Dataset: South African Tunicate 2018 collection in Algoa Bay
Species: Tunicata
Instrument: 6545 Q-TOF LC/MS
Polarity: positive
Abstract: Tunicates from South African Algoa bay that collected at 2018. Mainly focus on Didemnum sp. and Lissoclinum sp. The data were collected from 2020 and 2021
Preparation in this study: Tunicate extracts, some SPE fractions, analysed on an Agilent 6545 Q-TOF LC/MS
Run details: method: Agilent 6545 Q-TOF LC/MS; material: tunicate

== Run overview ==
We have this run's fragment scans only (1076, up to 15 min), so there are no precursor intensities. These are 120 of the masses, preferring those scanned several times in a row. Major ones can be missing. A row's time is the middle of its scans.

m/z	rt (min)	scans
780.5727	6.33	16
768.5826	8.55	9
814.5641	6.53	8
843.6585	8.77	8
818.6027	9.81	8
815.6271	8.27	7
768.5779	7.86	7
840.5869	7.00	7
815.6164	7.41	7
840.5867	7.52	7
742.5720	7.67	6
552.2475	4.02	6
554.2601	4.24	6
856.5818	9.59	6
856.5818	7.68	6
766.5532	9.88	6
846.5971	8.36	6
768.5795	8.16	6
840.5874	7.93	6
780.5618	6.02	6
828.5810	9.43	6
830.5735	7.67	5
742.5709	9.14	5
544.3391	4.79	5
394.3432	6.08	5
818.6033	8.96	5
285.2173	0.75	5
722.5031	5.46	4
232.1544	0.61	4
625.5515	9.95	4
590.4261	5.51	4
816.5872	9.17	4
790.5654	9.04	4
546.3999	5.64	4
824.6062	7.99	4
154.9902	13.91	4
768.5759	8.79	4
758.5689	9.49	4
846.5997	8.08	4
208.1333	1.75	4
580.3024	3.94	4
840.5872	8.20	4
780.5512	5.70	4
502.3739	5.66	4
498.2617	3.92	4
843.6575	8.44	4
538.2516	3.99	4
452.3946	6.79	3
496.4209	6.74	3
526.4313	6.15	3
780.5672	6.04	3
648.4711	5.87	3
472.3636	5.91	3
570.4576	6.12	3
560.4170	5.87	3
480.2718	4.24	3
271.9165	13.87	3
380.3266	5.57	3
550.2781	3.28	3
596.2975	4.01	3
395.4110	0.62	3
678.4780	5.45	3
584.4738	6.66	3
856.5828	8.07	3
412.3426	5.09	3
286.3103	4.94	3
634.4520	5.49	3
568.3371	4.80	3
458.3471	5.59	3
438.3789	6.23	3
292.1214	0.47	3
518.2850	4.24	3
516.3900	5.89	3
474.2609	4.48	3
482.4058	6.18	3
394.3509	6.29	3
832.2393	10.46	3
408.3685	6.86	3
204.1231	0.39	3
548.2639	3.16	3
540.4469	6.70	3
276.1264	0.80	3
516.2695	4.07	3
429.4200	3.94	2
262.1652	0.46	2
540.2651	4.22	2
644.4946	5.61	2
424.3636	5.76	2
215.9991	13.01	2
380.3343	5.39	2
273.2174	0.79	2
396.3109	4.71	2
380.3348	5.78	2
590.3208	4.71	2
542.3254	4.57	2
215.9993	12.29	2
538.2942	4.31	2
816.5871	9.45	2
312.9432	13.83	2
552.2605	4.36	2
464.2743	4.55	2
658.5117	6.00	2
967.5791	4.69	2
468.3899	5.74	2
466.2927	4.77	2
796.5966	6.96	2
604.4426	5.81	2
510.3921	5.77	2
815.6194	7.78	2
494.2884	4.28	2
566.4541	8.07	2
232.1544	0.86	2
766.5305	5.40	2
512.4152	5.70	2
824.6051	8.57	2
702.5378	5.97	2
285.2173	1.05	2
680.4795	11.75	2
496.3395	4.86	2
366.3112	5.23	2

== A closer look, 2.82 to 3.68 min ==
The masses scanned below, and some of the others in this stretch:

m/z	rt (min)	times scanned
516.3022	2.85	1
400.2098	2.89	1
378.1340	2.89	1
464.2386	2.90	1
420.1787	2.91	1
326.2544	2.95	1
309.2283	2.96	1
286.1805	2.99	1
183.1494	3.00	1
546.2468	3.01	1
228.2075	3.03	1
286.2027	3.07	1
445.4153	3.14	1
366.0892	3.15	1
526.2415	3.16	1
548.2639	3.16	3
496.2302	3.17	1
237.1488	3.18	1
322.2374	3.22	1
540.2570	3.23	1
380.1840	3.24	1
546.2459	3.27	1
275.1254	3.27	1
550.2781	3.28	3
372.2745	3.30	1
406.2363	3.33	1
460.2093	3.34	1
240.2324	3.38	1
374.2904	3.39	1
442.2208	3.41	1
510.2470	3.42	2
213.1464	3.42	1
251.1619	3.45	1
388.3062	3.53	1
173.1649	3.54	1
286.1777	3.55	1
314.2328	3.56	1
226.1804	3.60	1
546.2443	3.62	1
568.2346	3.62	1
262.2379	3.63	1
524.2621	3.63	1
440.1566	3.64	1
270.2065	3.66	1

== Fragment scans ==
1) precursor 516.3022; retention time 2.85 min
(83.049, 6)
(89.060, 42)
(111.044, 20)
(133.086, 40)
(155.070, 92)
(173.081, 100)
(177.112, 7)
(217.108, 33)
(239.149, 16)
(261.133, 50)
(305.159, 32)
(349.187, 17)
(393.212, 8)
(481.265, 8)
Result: Ion C22H46NO12+, likely [M+NH4]+ of C22H42O12; structure open. Confidence 0.95.
Fragment ions: 481.265 C22H41O11+ | 261.133 C12H21O6+ | 239.149 C10H23O6+ | 217.108 C10H17O5+ | 177.112 C8H17O4+ | 173.081 C8H13O4+ | 155.070 C8H11O3+ | 133.086 C6H13O3+ | 111.044 C6H7O2+ | 89.060 C4H9O2+ | 83.049 C5H7O+

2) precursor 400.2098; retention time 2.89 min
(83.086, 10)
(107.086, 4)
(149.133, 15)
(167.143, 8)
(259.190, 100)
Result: Best ion formula, uncertain: C16H35NO8P+. Confidence 0.88. Class: Glycerophospholipids. A better scan would help confirm this.
Fragment ions: 259.190 C14H27O4+ | 167.143 C11H19O+ | 149.133 C11H17+ | 107.086 C8H11+ | 83.086 C6H11+

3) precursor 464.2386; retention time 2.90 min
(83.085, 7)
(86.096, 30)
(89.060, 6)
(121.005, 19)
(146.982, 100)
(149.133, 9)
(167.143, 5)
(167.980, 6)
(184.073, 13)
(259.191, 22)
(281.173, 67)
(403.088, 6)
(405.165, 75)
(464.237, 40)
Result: Tentatively the lipid LPC 11:0;O (C19H40NO8P, [M+Na]+). Confidence 0.75.
Fragment ions: 464.237 C19H40NNaO8P+ (precursor) | 405.165 C16H31NaO8P+ | 281.173 C14H26NaO4+ | 259.191 C14H27O4+ | 167.143 C11H19O+ | 149.133 C11H17+ | 146.982 C2H5NaO4P+ | 89.060 C4H9O2+ | 86.096 C5H12N+ | 83.085 C6H11+

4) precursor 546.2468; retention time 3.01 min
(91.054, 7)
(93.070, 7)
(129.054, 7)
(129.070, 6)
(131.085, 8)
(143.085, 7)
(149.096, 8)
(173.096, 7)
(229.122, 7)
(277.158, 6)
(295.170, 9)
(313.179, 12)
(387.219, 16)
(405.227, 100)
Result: Candidate ion formulas, none certain: C32H36NO7+, score 0.09. Losses from the precursor: C2H8NO4P to 405.227. Small ions: 149.096 C10H13O+, 143.085 C11H11+, 131.085 C10H11+, 129.070 C10H9+, 93.070 C7H9+, 91.054 C7H7+.

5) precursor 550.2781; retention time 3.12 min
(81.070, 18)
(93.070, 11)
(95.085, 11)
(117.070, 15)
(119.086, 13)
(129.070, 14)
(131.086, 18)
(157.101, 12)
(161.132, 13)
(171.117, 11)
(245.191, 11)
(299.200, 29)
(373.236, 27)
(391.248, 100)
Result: Best ion formula, uncertain: C25H45NO10P+. Confidence 0.58.
Fragment ions: 391.248 C23H35O5+ | 245.191 C17H25O+ | 171.117 C13H15+ | 161.132 C12H17+ | 157.101 C12H13+ | 131.086 C10H11+ | 129.070 C10H9+ | 119.086 C9H11+ | 117.070 C9H9+ | 95.085 C7H11+ | 93.070 C7H9+ | 81.070 C6H9+

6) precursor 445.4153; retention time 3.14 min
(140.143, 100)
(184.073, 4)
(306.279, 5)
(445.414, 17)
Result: Ion C29H53N2O+, likely [M+H]+ of C29H52N2O; structure open. Confidence 0.87.
Fragment ions: 445.414 C29H53N2O+ (precursor) | 306.279 C20H36NO+ | 140.143 C9H18N+
Possible structures for C29H52N2O [M+H]+ (probability): CC(C)=CCNCCCCN(CC=C(C)C)CC1C(C)=CCC2C(C)(C)C(O)CCC12C 36% | other 64%

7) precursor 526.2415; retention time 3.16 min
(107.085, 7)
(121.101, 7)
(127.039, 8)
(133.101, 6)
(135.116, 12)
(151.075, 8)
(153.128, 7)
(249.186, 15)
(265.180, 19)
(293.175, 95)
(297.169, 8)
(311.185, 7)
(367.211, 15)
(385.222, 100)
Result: Candidate ion formulas, none certain: C22H41NO11P+, score 0.29; C29H36NO8+, score 0.09. Losses from the precursor: C2H8NO4P to 385.222. Small ions: 153.128 C10H17O+, 135.116 C10H15+, 133.101 C10H13+, 127.039 C6H7O3+, 121.101 C9H13+, 107.085 C8H11+.

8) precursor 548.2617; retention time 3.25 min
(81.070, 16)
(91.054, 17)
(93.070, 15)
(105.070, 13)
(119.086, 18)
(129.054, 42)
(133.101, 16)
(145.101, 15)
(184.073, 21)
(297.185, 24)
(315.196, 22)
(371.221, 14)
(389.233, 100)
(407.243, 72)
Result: Candidate ion formulas, none certain: C25H43NO10P+, score 0.63; C32H38NO7+, score 0.20. The first would be C25H42NO10P as [M+H]+. Assuming C25H43NO10P+: assigned product ions: 407.243 C23H35O6+, 389.233 C23H33O5+, 315.196 C20H27O3+, 297.185 C20H25O2+, 145.101 C11H13+, 133.101 C10H13+, 129.054 C6H9O3+, 119.086 C9H11+, 105.070 C8H9+, 93.070 C7H9+, 91.054 C7H7+, 81.070 C6H9+. Losses from the precursor: C2H8NO4P to 407.243.

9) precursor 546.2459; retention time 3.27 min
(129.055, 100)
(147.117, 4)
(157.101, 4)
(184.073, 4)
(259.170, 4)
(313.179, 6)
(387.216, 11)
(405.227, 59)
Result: Candidate ion formulas, none certain: C25H41NO10P+, score 0.44; C30H37NNaO7+, score 0.08. Losses from the precursor: C2H8NO4P to 405.227.

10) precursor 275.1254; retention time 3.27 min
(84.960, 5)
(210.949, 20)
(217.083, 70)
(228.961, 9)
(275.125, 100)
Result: Composition C14H20NaO4+; not identified further. Confidence 0.94.
Fragment ions: 275.125 C14H20NaO4+ (precursor) | 217.083 C11H14NaO3+

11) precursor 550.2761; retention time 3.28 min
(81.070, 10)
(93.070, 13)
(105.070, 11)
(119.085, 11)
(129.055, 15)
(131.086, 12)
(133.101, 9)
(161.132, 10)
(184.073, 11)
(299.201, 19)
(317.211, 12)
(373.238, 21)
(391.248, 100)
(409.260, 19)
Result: Composition C25H45NO10P+; not identified further. Confidence 0.98. Class: Fatty Acyls.
Fragment ions: 409.260 C23H37O6+ | 391.248 C23H35O5+ | 373.238 C23H33O4+ | 317.211 C20H29O3+ | 299.201 C20H27O2+ | 161.132 C12H17+ | 133.101 C10H13+ | 131.086 C10H11+ | 129.055 C6H9O3+ | 119.085 C9H11+ | 105.070 C8H9+ | 93.070 C7H9+ | 81.070 C6H9+

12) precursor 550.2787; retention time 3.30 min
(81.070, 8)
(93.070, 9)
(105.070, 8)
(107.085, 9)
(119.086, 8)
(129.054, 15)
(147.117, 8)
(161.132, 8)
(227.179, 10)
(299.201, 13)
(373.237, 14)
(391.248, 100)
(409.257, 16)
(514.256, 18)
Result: Ion C25H45NO10P+, likely [M+H]+ of C25H44NO10P; structure open. Confidence 0.94. Class: Fatty Acyls.
Fragment ions: 514.256 C25H41NO8P+ | 409.257 C23H37O6+ | 391.248 C23H35O5+ | 373.237 C23H33O4+ | 299.201 C20H27O2+ | 227.179 C17H23+ | 161.132 C12H17+ | 147.117 C11H15+ | 129.054 C6H9O3+ | 119.086 C9H11+ | 107.085 C8H11+ | 105.070 C8H9+ | 93.070 C7H9+ | 81.070 C6H9+
Possible structures for C25H44NO10P [M+H]+ (probability): 2-(prostaglandin H2)-glycero-3-phosphoethanolamine, CCCCCC(O)C=CC1C2CC(OO2)C1CC=CCCCC(=O)OC(CO)COP(=O)(O)OCCN 35% | 2-(prostaglandin E2)-glycero-3-phosphoethanolamine, CCCCCC(O)C=CC1C(O)CC(=O)C1CC=CCCCC(=O)OC(CO)COP(=O)(O)OCCN 17% | other 48%

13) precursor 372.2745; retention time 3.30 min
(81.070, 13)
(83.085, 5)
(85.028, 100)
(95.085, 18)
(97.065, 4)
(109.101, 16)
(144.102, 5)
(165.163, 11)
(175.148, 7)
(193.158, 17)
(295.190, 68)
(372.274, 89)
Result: acylcarnitine; CAR 13:1;O; C20H37NO5; [M+H]+. Only the carbons, unsaturation and extra oxygens of the chain are known.
Fragment ions: 372.274 C20H38NO5+ (precursor) | 295.190 C17H27O4+ | 193.158 C13H21O+ | 175.148 C13H19+ | 165.163 C12H21+ | 144.102 C7H14NO2+ | 109.101 C8H13+ | 97.065 C6H9O+ | 95.085 C7H11+ | 85.028 C4H5O2+ | 83.085 C6H11+ | 81.070 C6H9+

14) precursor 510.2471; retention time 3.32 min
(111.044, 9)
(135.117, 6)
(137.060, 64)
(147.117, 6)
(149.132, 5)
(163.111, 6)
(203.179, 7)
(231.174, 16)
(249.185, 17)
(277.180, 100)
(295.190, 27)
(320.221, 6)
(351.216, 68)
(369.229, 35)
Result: Candidate ion formulas, none certain: C29H36NO7+, score 0.23. Losses from the precursor: C2H8NO4P to 369.229. Small ions: 147.117 C11H15+, 135.117 C10H15+.

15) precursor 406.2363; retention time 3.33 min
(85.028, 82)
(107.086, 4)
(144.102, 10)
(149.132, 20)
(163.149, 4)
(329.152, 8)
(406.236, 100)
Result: Candidate ion formulas, none certain: C26H32NO3+, score 0.43; C19H37NO6P+, score 0.18. Small ions: 149.132 C11H17+, 144.102 C7H14NO2+, 85.028 C4H5O2+.

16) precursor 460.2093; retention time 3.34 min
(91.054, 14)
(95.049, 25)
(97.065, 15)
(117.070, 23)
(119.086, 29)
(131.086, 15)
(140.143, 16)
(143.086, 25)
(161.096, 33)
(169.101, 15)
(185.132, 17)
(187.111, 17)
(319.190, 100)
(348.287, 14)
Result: Candidate ion formulas, none certain: C21H35NO8P+, score 0.45; C28H30NO5+, score 0.09. Losses from the precursor: C2H8NO4P to 319.190. Small ions: 169.101 C13H13+, 143.086 C11H11+, 140.143 C9H18N+, 131.086 C10H11+, 119.086 C9H11+, 117.070 C9H9+, 95.049 C6H7O+, 91.054 C7H7+.

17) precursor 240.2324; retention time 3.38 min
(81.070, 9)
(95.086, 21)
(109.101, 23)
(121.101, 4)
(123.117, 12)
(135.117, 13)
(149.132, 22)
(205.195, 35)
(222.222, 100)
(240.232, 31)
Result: Composition C15H30NO+; not identified further. Confidence 1.00.
Fragment ions: 240.232 C15H30NO+ (precursor) | 222.222 C15H28N+ | 205.195 C15H25+ | 123.117 C9H15+ | 121.101 C9H13+ | 109.101 C8H13+ | 95.086 C7H11+ | 81.070 C6H9+

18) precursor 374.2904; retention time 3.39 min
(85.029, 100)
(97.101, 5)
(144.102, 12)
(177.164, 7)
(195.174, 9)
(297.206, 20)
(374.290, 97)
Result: Lipid: CAR 13:0;O (C20H39NO5, [M+H]+). The places of the oxygens and of any double bond are not determined.
Fragment ions: 374.290 C20H40NO5+ (precursor) | 297.206 C17H29O4+ | 195.174 C13H23O+ | 177.164 C13H21+ | 144.102 C7H14NO2+ | 97.101 C7H13+ | 85.029 C4H5O2+

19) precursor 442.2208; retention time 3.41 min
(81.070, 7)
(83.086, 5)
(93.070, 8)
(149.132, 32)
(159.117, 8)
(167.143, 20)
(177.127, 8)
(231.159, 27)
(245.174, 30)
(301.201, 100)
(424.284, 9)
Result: Candidate ion formulas, none certain: C25H32NO6+, score 0.19. Losses from the precursor: C2H8NO4P to 301.201. Small ions: 167.143 C11H19O+, 159.117 C12H15+, 149.132 C11H17+, 93.070 C7H9+, 81.070 C6H9+.

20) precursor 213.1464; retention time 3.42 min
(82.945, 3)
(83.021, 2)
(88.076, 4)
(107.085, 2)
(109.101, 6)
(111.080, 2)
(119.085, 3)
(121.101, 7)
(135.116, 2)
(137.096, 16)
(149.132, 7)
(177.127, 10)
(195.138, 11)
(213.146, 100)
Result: Small ions: 149.132 C11H17+, 135.116 C10H15+.

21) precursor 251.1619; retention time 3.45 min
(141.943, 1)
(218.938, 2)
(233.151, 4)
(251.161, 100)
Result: Best ion formula, uncertain: C13H24NaO3+. Confidence 0.85.
Fragment ions: 251.161 C13H24NaO3+ (precursor) | 233.151 C13H22NaO2+

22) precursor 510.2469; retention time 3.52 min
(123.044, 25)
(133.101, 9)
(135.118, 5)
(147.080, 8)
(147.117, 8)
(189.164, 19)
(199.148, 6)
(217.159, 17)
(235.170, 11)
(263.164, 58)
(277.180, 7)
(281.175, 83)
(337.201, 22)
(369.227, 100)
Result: Candidate ion formulas, none certain: C22H41NO10P+, score 0.29; C29H36NO7+, score 0.15. Losses from the precursor: C2H8NO4P to 369.227. Small ions: 147.117 C11H15+, 135.118 C10H15+, 133.101 C10H13+.

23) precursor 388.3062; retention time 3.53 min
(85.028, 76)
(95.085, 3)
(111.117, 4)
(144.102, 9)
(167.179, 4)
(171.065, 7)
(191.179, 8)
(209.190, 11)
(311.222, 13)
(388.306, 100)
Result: Lipid: CAR 14:0;O (C21H41NO5, [M+H]+). Only the carbons, unsaturation and extra oxygens of the chain are known.
Fragment ions: 388.306 C21H42NO5+ (precursor) | 311.222 C18H31O4+ | 209.190 C14H25O+ | 191.179 C14H23+ | 171.065 C8H11O4+ | 167.179 C12H23+ | 144.102 C7H14NO2+ | 111.117 C8H15+ | 95.085 C7H11+ | 85.028 C4H5O2+

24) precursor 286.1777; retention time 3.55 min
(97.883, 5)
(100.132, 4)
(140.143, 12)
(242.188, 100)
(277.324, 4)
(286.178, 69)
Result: Best ion formula, uncertain: C16H25NNaO2+. Confidence 0.85.
Fragment ions: 286.178 C16H25NNaO2+ (precursor) | 242.188 C15H25NNa+ | 140.143 C9H18N+

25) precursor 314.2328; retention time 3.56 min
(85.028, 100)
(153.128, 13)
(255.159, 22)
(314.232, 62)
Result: [M+H]+ of CAR 10:1, C17H31NO4 (rule-based lipid annotation). The chain is known only by its carbons and double bonds.
Fragment ions: 314.232 C17H32NO4+ (precursor) | 255.159 C14H23O4+ | 153.128 C10H17O+ | 85.028 C4H5O2+

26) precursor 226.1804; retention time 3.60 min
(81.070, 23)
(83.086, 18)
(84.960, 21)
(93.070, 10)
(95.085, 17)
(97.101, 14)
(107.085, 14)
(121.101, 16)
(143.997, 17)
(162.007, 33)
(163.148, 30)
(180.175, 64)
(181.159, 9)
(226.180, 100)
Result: Composition C13H24NO2+; not identified further. Confidence 1.00.
Fragment ions: 226.180 C13H24NO2+ (precursor) | 181.159 C12H21O+ | 180.175 C12H22N+ | 163.148 C12H19+ | 121.101 C9H13+ | 107.085 C8H11+ | 97.101 C7H13+ | 95.085 C7H11+ | 93.070 C7H9+ | 83.086 C6H11+ | 81.070 C6H9+
Possible structures (probability): 13-amino-13-oxotridecanoic acid, NC(=O)CCCCCCCCCCCC(=O)O as [M+H-H2O]+ (in silico) 7% | 12-cyanododecanoic acid, N#CCCCCCCCCCCCC(=O)O as [M+H]+ 4% | other 89%

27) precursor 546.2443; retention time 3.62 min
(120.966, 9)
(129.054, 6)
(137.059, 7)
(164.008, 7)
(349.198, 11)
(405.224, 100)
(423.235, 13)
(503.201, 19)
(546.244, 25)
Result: Ion C23H42NNaO10P+, likely [M+Na]+ of C23H42NO10P; structure open. Confidence 0.89.
Fragment ions: 546.244 C23H42NNaO10P+ (precursor) | 503.201 C21H37NaO10P+ | 423.235 C21H36NaO7+ | 405.224 C21H34NaO6+ | 349.198 C18H30NaO5+ | 164.008 C2H8NNaO4P+ | 137.059 C8H9O2+ | 129.054 C6H9O3+
Possible structures for C23H42NO10P [M+Na]+ (probability): CCCCCC(O)C=CC1C(O)CC(O)C1CC=CCC(=O)OC(CO)COP(=O)(O)OCCN (in silico) 20% | other 80%

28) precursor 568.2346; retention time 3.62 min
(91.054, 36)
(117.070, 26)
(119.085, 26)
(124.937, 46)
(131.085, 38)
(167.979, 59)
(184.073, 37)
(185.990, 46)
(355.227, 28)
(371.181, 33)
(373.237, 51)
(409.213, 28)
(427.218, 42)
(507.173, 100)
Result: Small ions: 131.085 C10H11+, 119.085 C9H11+, 117.070 C9H9+, 91.054 C7H7+.

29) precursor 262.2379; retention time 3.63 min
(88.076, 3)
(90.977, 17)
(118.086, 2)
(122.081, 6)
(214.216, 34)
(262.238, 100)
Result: Composition C14H32NO3+; not identified further. Confidence 0.94.
Fragment ions: 262.238 C14H32NO3+ (precursor) | 214.216 C13H28NO+ | 122.081 C4H12NO3+ | 118.086 C5H12NO2+ | 88.076 C4H10NO+
Possible structures for C14H32NO3 [M]+ (probability): CCCCCCCCCC[N+](O)(CCO)CCO (in silico) 15% | other 85%

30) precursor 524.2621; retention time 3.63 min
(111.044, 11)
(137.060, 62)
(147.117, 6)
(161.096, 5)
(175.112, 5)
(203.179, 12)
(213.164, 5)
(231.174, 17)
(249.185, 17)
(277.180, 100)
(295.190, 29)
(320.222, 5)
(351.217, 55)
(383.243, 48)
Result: Appears at about the same time as scan 27, and the two masses fit one molecule, C23H42NO10P, as [M+Na]+ there and [M+H]+ here. The ion is then C23H43NO10P+.
Fragment ions: 383.243 C21H35O6+ | 351.217 C20H31O5+ | 320.222 C19H30NO3+ | 295.190 C17H27O4+ | 277.180 C17H25O3+ | 249.185 C16H25O2+ | 231.174 C16H23O+ | 213.164 C16H21+ | 203.179 C15H23+ | 175.112 C12H15O+ | 161.096 C11H13O+ | 147.117 C11H15+ | 137.060 C8H9O2+ | 111.044 C6H7O2+

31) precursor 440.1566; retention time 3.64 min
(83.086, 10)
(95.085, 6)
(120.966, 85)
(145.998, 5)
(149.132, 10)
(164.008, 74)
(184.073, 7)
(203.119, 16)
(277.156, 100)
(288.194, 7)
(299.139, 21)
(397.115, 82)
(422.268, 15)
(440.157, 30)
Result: Losses from the precursor: C2H8NO4P to 299.139. Small ions: 149.132 C11H17+, 95.085 C7H11+, 83.086 C6H11+.

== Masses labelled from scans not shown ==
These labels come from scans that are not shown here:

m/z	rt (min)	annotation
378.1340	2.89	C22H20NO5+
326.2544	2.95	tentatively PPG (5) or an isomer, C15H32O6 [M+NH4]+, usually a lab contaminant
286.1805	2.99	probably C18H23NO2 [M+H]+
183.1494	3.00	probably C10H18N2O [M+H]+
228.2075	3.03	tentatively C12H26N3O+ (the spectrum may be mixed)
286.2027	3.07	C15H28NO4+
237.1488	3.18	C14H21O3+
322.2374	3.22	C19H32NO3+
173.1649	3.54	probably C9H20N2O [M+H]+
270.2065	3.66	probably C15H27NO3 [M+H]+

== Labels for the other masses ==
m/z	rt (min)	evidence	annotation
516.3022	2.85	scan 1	probably C22H42O12 [M+NH4]+
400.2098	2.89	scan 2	tentatively C16H35NO8P+
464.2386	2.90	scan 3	tentatively LPC 11:0;O, C19H40NO8P [M+Na]+
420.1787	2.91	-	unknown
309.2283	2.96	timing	probably [M+H]+ of the molecule that gives 326.2544 (tentatively PPG (5) or an isomer), usually a lab contaminant
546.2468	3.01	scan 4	unknown
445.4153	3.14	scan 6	probably C29H52N2O [M+H]+
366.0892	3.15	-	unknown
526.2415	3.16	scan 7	unknown
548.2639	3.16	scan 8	unknown
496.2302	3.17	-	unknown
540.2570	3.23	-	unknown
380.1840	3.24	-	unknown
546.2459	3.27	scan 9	unknown
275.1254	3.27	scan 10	C14H20NaO4+
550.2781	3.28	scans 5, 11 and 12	probably C25H44NO10P [M+H]+
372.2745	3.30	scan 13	CAR 13:1;O, C20H37NO5 [M+H]+
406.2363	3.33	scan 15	unknown
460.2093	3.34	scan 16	unknown
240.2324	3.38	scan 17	C15H30NO+
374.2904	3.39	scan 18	CAR 13:0;O, C20H39NO5 [M+H]+
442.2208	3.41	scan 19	unknown
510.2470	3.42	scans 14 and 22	unknown
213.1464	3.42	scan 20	unknown
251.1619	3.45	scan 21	tentatively C13H24NaO3+
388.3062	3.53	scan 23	CAR 14:0;O, C21H41NO5 [M+H]+
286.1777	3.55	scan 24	tentatively C16H25NNaO2+
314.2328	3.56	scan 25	CAR 10:1, C17H31NO4 [M+H]+
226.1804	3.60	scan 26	C13H24NO2+
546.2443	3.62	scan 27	probably C23H42NO10P [M+Na]+
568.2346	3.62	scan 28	unknown
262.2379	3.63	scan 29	C14H32NO3+
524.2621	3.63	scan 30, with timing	probably [M+H]+ of the molecule that gives 546.2443 (C23H42NO10P)
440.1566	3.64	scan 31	unknown

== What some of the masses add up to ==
- At 2.95 min, 2 masses probably come from one molecule, tentatively PPG (5) or an isomer (C15H32O6), usually a lab contaminant: 326.2544 [M+NH4]+ and 309.2283 [M+H]+.
- At 3.62 min, 2 masses probably come from one molecule, C23H42NO10P: 546.2443 [M+Na]+ and 524.2621 [M+H]+.